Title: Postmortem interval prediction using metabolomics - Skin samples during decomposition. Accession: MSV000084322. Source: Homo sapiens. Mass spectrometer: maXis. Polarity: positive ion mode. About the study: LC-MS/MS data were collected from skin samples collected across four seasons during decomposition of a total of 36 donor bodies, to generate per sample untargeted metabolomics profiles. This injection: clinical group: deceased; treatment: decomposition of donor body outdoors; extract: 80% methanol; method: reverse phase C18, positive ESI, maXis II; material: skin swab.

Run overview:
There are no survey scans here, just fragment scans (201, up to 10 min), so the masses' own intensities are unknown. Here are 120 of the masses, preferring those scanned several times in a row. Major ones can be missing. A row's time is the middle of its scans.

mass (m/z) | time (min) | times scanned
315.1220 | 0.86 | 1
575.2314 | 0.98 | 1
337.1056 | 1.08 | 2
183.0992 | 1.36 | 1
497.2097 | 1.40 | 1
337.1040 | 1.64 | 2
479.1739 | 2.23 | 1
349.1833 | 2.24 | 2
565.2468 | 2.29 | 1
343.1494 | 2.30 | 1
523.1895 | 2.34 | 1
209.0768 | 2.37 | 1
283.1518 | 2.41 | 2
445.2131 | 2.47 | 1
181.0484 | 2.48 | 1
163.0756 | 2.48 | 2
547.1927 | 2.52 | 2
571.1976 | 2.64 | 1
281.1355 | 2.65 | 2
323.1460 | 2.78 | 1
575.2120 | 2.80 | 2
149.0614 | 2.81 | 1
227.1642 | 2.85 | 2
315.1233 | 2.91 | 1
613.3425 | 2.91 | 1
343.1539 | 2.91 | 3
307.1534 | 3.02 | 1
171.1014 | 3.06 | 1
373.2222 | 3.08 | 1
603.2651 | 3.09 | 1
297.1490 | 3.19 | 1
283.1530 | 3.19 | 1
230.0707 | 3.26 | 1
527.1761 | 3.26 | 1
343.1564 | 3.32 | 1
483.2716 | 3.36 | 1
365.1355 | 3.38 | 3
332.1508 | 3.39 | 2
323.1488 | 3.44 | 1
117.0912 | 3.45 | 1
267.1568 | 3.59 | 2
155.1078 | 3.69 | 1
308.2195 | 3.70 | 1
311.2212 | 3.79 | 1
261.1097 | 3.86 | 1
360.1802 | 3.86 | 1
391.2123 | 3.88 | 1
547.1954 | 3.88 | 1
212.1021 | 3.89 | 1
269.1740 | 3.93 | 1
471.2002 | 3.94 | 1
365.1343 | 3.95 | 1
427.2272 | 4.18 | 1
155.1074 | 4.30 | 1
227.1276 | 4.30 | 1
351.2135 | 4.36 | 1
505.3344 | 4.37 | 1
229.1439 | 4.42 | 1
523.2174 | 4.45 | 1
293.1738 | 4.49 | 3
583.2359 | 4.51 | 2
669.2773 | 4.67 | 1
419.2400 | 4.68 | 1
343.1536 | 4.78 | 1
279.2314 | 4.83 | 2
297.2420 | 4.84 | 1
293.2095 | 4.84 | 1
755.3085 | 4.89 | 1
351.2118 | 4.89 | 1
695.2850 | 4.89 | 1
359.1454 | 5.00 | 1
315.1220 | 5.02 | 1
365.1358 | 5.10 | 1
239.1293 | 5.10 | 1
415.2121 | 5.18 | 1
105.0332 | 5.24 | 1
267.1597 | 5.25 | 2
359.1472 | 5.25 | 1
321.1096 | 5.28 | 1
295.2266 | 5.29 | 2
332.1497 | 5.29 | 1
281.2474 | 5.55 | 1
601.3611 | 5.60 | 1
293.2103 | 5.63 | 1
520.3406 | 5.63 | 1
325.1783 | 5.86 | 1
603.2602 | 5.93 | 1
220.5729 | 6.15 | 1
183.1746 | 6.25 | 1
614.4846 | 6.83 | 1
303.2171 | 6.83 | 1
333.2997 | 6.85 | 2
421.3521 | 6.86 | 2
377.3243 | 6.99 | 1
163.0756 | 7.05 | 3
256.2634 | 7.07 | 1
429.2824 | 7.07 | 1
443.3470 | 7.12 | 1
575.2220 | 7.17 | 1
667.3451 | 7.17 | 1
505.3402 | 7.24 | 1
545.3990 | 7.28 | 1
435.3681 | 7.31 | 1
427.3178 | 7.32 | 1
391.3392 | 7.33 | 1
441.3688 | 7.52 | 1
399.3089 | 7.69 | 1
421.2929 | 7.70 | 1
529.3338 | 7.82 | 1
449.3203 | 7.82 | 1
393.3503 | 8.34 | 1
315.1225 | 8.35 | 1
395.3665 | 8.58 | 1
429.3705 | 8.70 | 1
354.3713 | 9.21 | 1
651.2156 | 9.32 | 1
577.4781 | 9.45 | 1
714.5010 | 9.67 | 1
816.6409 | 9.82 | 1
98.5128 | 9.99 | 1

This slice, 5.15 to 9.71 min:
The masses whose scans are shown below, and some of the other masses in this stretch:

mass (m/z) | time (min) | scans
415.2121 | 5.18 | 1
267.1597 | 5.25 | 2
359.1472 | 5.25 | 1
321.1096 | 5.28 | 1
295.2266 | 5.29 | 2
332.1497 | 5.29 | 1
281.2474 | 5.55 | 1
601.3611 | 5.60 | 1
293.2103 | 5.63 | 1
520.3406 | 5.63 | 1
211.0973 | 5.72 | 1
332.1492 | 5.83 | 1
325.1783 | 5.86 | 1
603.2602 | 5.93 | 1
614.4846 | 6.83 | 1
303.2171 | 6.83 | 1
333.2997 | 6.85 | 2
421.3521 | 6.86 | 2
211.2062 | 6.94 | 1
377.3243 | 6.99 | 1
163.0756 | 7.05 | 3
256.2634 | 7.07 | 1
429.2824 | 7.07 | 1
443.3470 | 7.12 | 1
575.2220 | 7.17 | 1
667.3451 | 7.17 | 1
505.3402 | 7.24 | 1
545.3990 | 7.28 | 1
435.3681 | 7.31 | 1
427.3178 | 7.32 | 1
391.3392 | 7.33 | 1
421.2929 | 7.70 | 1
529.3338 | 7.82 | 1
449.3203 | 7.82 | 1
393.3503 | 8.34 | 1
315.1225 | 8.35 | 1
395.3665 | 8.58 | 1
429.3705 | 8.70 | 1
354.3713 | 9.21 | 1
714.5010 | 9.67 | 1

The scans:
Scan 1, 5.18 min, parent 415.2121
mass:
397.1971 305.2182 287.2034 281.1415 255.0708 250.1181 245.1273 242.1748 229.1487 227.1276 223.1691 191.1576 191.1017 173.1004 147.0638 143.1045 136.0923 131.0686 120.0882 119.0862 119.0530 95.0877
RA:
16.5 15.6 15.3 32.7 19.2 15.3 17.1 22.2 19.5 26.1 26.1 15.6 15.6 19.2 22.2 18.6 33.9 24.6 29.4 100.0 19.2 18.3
Best ion formula, uncertain: C24H31O6+. A better scan would help confirm this.

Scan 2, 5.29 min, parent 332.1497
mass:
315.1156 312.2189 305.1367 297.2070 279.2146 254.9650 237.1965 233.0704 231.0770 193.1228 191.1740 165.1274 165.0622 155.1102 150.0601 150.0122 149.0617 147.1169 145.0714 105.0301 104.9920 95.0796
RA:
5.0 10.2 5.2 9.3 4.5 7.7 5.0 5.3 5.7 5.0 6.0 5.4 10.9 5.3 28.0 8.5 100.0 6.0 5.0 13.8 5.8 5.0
Best ion formula, uncertain: C18H22NO5+. A better scan would help confirm this. Much of the strong signal is not assigned to this ion.

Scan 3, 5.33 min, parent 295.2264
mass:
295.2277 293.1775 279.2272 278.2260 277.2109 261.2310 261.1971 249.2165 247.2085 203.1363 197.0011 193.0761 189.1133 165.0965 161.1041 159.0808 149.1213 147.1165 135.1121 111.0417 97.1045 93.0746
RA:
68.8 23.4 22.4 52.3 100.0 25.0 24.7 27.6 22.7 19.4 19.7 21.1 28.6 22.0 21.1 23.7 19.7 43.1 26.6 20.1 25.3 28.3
Best ion formula, uncertain: C18H31O3+. Much of the strong signal is not assigned to this ion.

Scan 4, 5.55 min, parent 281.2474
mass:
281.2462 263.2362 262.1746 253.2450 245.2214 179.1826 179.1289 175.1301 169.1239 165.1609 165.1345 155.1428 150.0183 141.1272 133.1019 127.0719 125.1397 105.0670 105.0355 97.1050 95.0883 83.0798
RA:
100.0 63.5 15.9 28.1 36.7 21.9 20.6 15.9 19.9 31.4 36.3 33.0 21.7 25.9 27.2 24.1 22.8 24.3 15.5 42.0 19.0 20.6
Best ion formula, uncertain: C18H33O2+. Much of the strong signal is not assigned to this ion.

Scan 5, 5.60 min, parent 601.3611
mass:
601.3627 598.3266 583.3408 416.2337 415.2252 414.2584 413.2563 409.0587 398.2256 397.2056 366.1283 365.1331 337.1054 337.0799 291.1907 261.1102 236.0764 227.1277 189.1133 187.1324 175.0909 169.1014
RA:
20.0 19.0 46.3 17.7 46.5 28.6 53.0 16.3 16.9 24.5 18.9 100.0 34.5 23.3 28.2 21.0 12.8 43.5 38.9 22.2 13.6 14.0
No confident formula. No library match.

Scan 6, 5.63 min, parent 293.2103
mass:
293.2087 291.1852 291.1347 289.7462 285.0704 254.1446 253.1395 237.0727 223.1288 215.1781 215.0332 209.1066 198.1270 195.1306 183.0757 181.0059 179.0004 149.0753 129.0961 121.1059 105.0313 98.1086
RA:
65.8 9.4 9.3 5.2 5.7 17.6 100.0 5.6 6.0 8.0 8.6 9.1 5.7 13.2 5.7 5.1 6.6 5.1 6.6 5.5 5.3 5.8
Best ion formula, uncertain: C18H29O3+. A better scan would help confirm this. Much of the strong signal is not assigned to this ion.

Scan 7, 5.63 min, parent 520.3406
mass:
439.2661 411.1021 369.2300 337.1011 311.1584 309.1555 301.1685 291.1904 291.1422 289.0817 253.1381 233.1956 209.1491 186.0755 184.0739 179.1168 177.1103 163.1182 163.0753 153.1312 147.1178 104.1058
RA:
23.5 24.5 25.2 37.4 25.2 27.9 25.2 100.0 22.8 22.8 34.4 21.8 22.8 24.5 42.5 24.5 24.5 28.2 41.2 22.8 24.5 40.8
Fragments are those of a lysophosphatidylcholine. Mass fits LPC 18:2, C26H50NO7P, as [M+H]+.
Annotated peaks:
104.1058 C5H14NO+
147.1178 C11H15+
163.0753 C10H11O2+
186.0755 C8H12NO4+

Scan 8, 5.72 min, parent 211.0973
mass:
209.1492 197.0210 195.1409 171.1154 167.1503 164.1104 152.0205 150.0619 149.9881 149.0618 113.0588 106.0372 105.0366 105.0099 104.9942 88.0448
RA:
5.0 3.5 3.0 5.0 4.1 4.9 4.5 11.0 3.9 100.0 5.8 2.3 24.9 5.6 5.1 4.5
Ion formula C11H15O4+; adduct and structure open. A better scan would help confirm this. Much of the strong signal is not assigned to this ion.

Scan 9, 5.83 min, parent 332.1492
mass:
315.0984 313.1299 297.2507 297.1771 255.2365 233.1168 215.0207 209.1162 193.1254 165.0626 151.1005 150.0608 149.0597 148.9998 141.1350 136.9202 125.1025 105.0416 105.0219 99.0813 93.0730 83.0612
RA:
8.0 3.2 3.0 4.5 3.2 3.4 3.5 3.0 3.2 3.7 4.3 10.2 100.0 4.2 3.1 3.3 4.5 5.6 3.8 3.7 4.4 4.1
[M+NH4]+ of C18H18O5, probably Diethylene glycol dibenzoate, O=C(OCCOCCOC(=O)c1ccccc1)c1ccccc1. (p = 0.72).
Structure candidates for C18H18O5 [M+NH4]+, most likely first:
Diethylene glycol dibenzoate, O=C(OCCOCCOC(=O)c1ccccc1)c1ccccc1 72%
none of these 28%
Annotated peaks:
149.0597 C9H9O2+ (*CCOC(=O)c1ccccc1)

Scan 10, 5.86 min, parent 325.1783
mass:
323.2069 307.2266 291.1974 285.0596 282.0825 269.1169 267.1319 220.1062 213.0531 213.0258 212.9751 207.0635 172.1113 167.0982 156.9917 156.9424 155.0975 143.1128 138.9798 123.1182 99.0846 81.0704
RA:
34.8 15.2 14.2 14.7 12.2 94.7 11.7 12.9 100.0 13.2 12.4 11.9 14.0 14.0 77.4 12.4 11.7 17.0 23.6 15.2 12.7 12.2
Best ion formula, uncertain: C14H30O6P+. A better scan would help confirm this.

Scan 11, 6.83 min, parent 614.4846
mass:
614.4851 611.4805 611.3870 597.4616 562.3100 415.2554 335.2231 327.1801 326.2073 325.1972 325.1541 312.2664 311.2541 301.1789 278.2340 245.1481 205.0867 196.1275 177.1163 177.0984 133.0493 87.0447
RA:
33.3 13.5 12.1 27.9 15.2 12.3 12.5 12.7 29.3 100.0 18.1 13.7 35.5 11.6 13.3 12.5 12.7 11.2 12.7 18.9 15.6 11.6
Best ion formula, uncertain: C31H68NO10+. A better scan would help confirm this.

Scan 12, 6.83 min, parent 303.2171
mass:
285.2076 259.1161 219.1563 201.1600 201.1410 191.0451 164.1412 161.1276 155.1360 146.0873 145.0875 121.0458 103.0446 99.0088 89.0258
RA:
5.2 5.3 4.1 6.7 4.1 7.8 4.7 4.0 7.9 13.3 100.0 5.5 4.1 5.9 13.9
Tentatively dibutyl 2-butoxybutanedioate, CCCCOC(=O)CC(OCCCC)C(=O)OCCCC (C16H30O5, [M+H]+). A better scan would help confirm this. (p = 0.66).
Structure candidates for C16H30O5 [M+H]+, most likely first:
dibutyl 2-butoxybutanedioate, CCCCOC(=O)CC(OCCCC)C(=O)OCCCC 66%
bis(2-methylpropyl) 2-(2-methylpropoxy)butanedioate, CC(C)COC(=O)CC(OCC(C)C)C(=O)OCC(C)C 3%
none of these 31%
Annotated peaks:
99.0088 C4H3O3+
145.0875 C7H13O3+
285.2076 C16H29O4+ (loss of H2O)

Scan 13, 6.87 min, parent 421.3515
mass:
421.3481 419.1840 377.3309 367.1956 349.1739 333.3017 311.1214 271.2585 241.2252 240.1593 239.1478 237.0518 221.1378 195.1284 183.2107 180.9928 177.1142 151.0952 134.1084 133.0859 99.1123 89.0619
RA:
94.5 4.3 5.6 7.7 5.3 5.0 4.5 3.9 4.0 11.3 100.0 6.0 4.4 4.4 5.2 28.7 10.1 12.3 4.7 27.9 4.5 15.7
Best ion formula, uncertain: C23H49O6+. (p = 0.64).
Annotated peaks:
151.0952 C6H15O4+
183.2107 C13H27+
239.1478 C10H23O6+
333.3017 C19H41O4+ (loss of C4H8O2)
421.3481 C23H49O6+ precursor

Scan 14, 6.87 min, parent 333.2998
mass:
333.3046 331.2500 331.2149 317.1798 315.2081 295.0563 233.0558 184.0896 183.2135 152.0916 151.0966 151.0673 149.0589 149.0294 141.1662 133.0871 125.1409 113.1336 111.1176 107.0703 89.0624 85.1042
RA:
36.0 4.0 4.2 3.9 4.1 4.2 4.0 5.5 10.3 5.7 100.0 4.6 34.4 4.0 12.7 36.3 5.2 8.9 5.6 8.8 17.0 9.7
Likely formula C19H40O4 ([M+H]+, ion C19H41O4+). A better scan would help confirm this. (p = 0.78).
Structure candidates for C19H40O4 [M+H]+, most likely first:
2-[2-(2-tridecoxyethoxy)ethoxy]ethanol, CCCCCCCCCCCCCOCCOCCOCCO 31%
2-[2-[2-(2-pentyloctoxy)ethoxy]ethoxy]ethanol, CCCCCCC(CCCCC)COCCOCCOCCO 3%
2-[2-(2-tridecan-6-yloxyethoxy)ethoxy]ethanol, CCCCCCCC(CCCCC)OCCOCCOCCO 3%
none of these 63%
Annotated peaks:
107.0703 C4H11O3+
111.1176 C8H15+
113.1336 C8H17+
151.0966 C6H15O4+

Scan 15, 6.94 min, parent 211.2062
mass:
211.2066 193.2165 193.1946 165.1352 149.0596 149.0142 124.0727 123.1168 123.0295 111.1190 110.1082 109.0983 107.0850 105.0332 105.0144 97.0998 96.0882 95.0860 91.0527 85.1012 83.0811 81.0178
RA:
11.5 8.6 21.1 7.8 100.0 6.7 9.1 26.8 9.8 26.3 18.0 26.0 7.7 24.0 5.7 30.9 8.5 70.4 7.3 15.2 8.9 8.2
Likely formula C14H28O2 ([M+H-H2O]+, ion C14H27O+). A better scan would help confirm this. (p = 0.75).
Structure candidates for C14H28O2 [M+H-H2O]+, most likely first:
Myristic acid, CCCCCCCCCCCCCC(=O)O 22%
Dodecyl acetate, CCCCCCCCCCCCOC(C)=O 3%
none of these 75%
Annotated peaks:
85.1012 C6H13+
95.0860 C7H11+
97.0998 C7H13+
107.0850 C8H11+
123.1168 C9H15+ (loss of C5H12O)
193.1946 C14H25+ (loss of H2O)
211.2066 C14H27O+ precursor

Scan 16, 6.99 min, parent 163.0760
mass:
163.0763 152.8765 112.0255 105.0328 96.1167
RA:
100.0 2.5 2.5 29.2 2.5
Likely formula C10H10O2 ([M+H]+, ion C10H11O2+). (p = 0.78).
Structure candidates for C10H10O2 [M+H]+, most likely first:
1-(7-methoxycyclohepta-1,3,4,6-tetraen-1-yl)ethanone, COC1=CC=C=CC=C1C(C)=O 27%
Allyl benzoate, C=CCOC(=O)c1ccccc1 8%
Benzoylacetone, CC(=O)CC(=O)c1ccccc1 7%
none of these 58%
Annotated peaks:
105.0328 C7H5O+ (loss of C3H6O)
163.0763 C10H11O2+ precursor

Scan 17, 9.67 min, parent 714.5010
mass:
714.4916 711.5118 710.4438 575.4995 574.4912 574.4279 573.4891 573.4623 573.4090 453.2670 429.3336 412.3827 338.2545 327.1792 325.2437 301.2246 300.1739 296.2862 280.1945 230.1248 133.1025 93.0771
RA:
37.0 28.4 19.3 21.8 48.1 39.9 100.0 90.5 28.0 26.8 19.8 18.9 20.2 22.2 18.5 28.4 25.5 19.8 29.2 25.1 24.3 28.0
Lipid: PE 34:3 (C39H72NO8P, [M+H]+).
Annotated peaks:
133.1025 C10H13+
429.3336 C28H45O3+
573.4623 C33H66O5P+
573.4891 C37H65O4+

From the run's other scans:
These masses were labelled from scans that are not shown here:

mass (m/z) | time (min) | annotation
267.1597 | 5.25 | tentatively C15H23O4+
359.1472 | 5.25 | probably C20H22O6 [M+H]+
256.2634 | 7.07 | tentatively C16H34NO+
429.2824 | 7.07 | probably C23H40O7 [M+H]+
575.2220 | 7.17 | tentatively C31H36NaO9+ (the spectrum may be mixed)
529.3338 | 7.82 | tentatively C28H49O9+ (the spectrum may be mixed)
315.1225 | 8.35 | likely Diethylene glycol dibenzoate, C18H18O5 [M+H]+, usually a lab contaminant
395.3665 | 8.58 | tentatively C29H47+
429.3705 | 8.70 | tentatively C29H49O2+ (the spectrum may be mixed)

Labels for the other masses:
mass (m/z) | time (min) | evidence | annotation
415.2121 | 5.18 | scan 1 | tentatively C24H31O6+
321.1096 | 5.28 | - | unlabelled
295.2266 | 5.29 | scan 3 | tentatively C18H31O3+ (the spectrum may be mixed)
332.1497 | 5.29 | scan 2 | tentatively C18H22NO5+ (the spectrum may be mixed)
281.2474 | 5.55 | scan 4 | tentatively C18H33O2+ (the spectrum may be mixed)
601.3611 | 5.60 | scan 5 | unlabelled
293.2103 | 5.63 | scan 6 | tentatively C18H29O3+ (the spectrum may be mixed)
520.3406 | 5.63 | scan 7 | LPC 18:2, C26H50NO7P [M+H]+
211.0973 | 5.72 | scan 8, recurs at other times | probably C11H15O4+ (the spectrum may be mixed) (perhaps background, or a peak's tail)
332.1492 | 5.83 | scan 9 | likely Diethylene glycol dibenzoate, C18H18O5 [M+NH4]+, usually a lab contaminant
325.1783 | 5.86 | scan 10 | tentatively C14H30O6P+
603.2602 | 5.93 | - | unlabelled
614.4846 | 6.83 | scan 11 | tentatively C31H68NO10+
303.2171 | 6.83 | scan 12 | tentatively dibutyl 2-butoxybutanedioate, C16H30O5 [M+H]+, usually a lab contaminant
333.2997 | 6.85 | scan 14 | probably C19H40O4 [M+H]+
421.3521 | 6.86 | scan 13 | tentatively C23H49O6+
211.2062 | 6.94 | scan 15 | probably C14H28O2 [M+H-H2O]+
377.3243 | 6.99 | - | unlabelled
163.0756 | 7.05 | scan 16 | probably C10H10O2 [M+H]+
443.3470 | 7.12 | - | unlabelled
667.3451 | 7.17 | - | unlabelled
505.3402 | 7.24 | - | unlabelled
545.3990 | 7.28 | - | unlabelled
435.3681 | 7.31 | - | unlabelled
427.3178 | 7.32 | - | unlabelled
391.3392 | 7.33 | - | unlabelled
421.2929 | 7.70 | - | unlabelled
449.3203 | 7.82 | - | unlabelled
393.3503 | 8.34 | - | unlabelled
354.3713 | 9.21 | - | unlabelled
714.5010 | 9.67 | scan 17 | PE 34:3, C39H72NO8P [M+H]+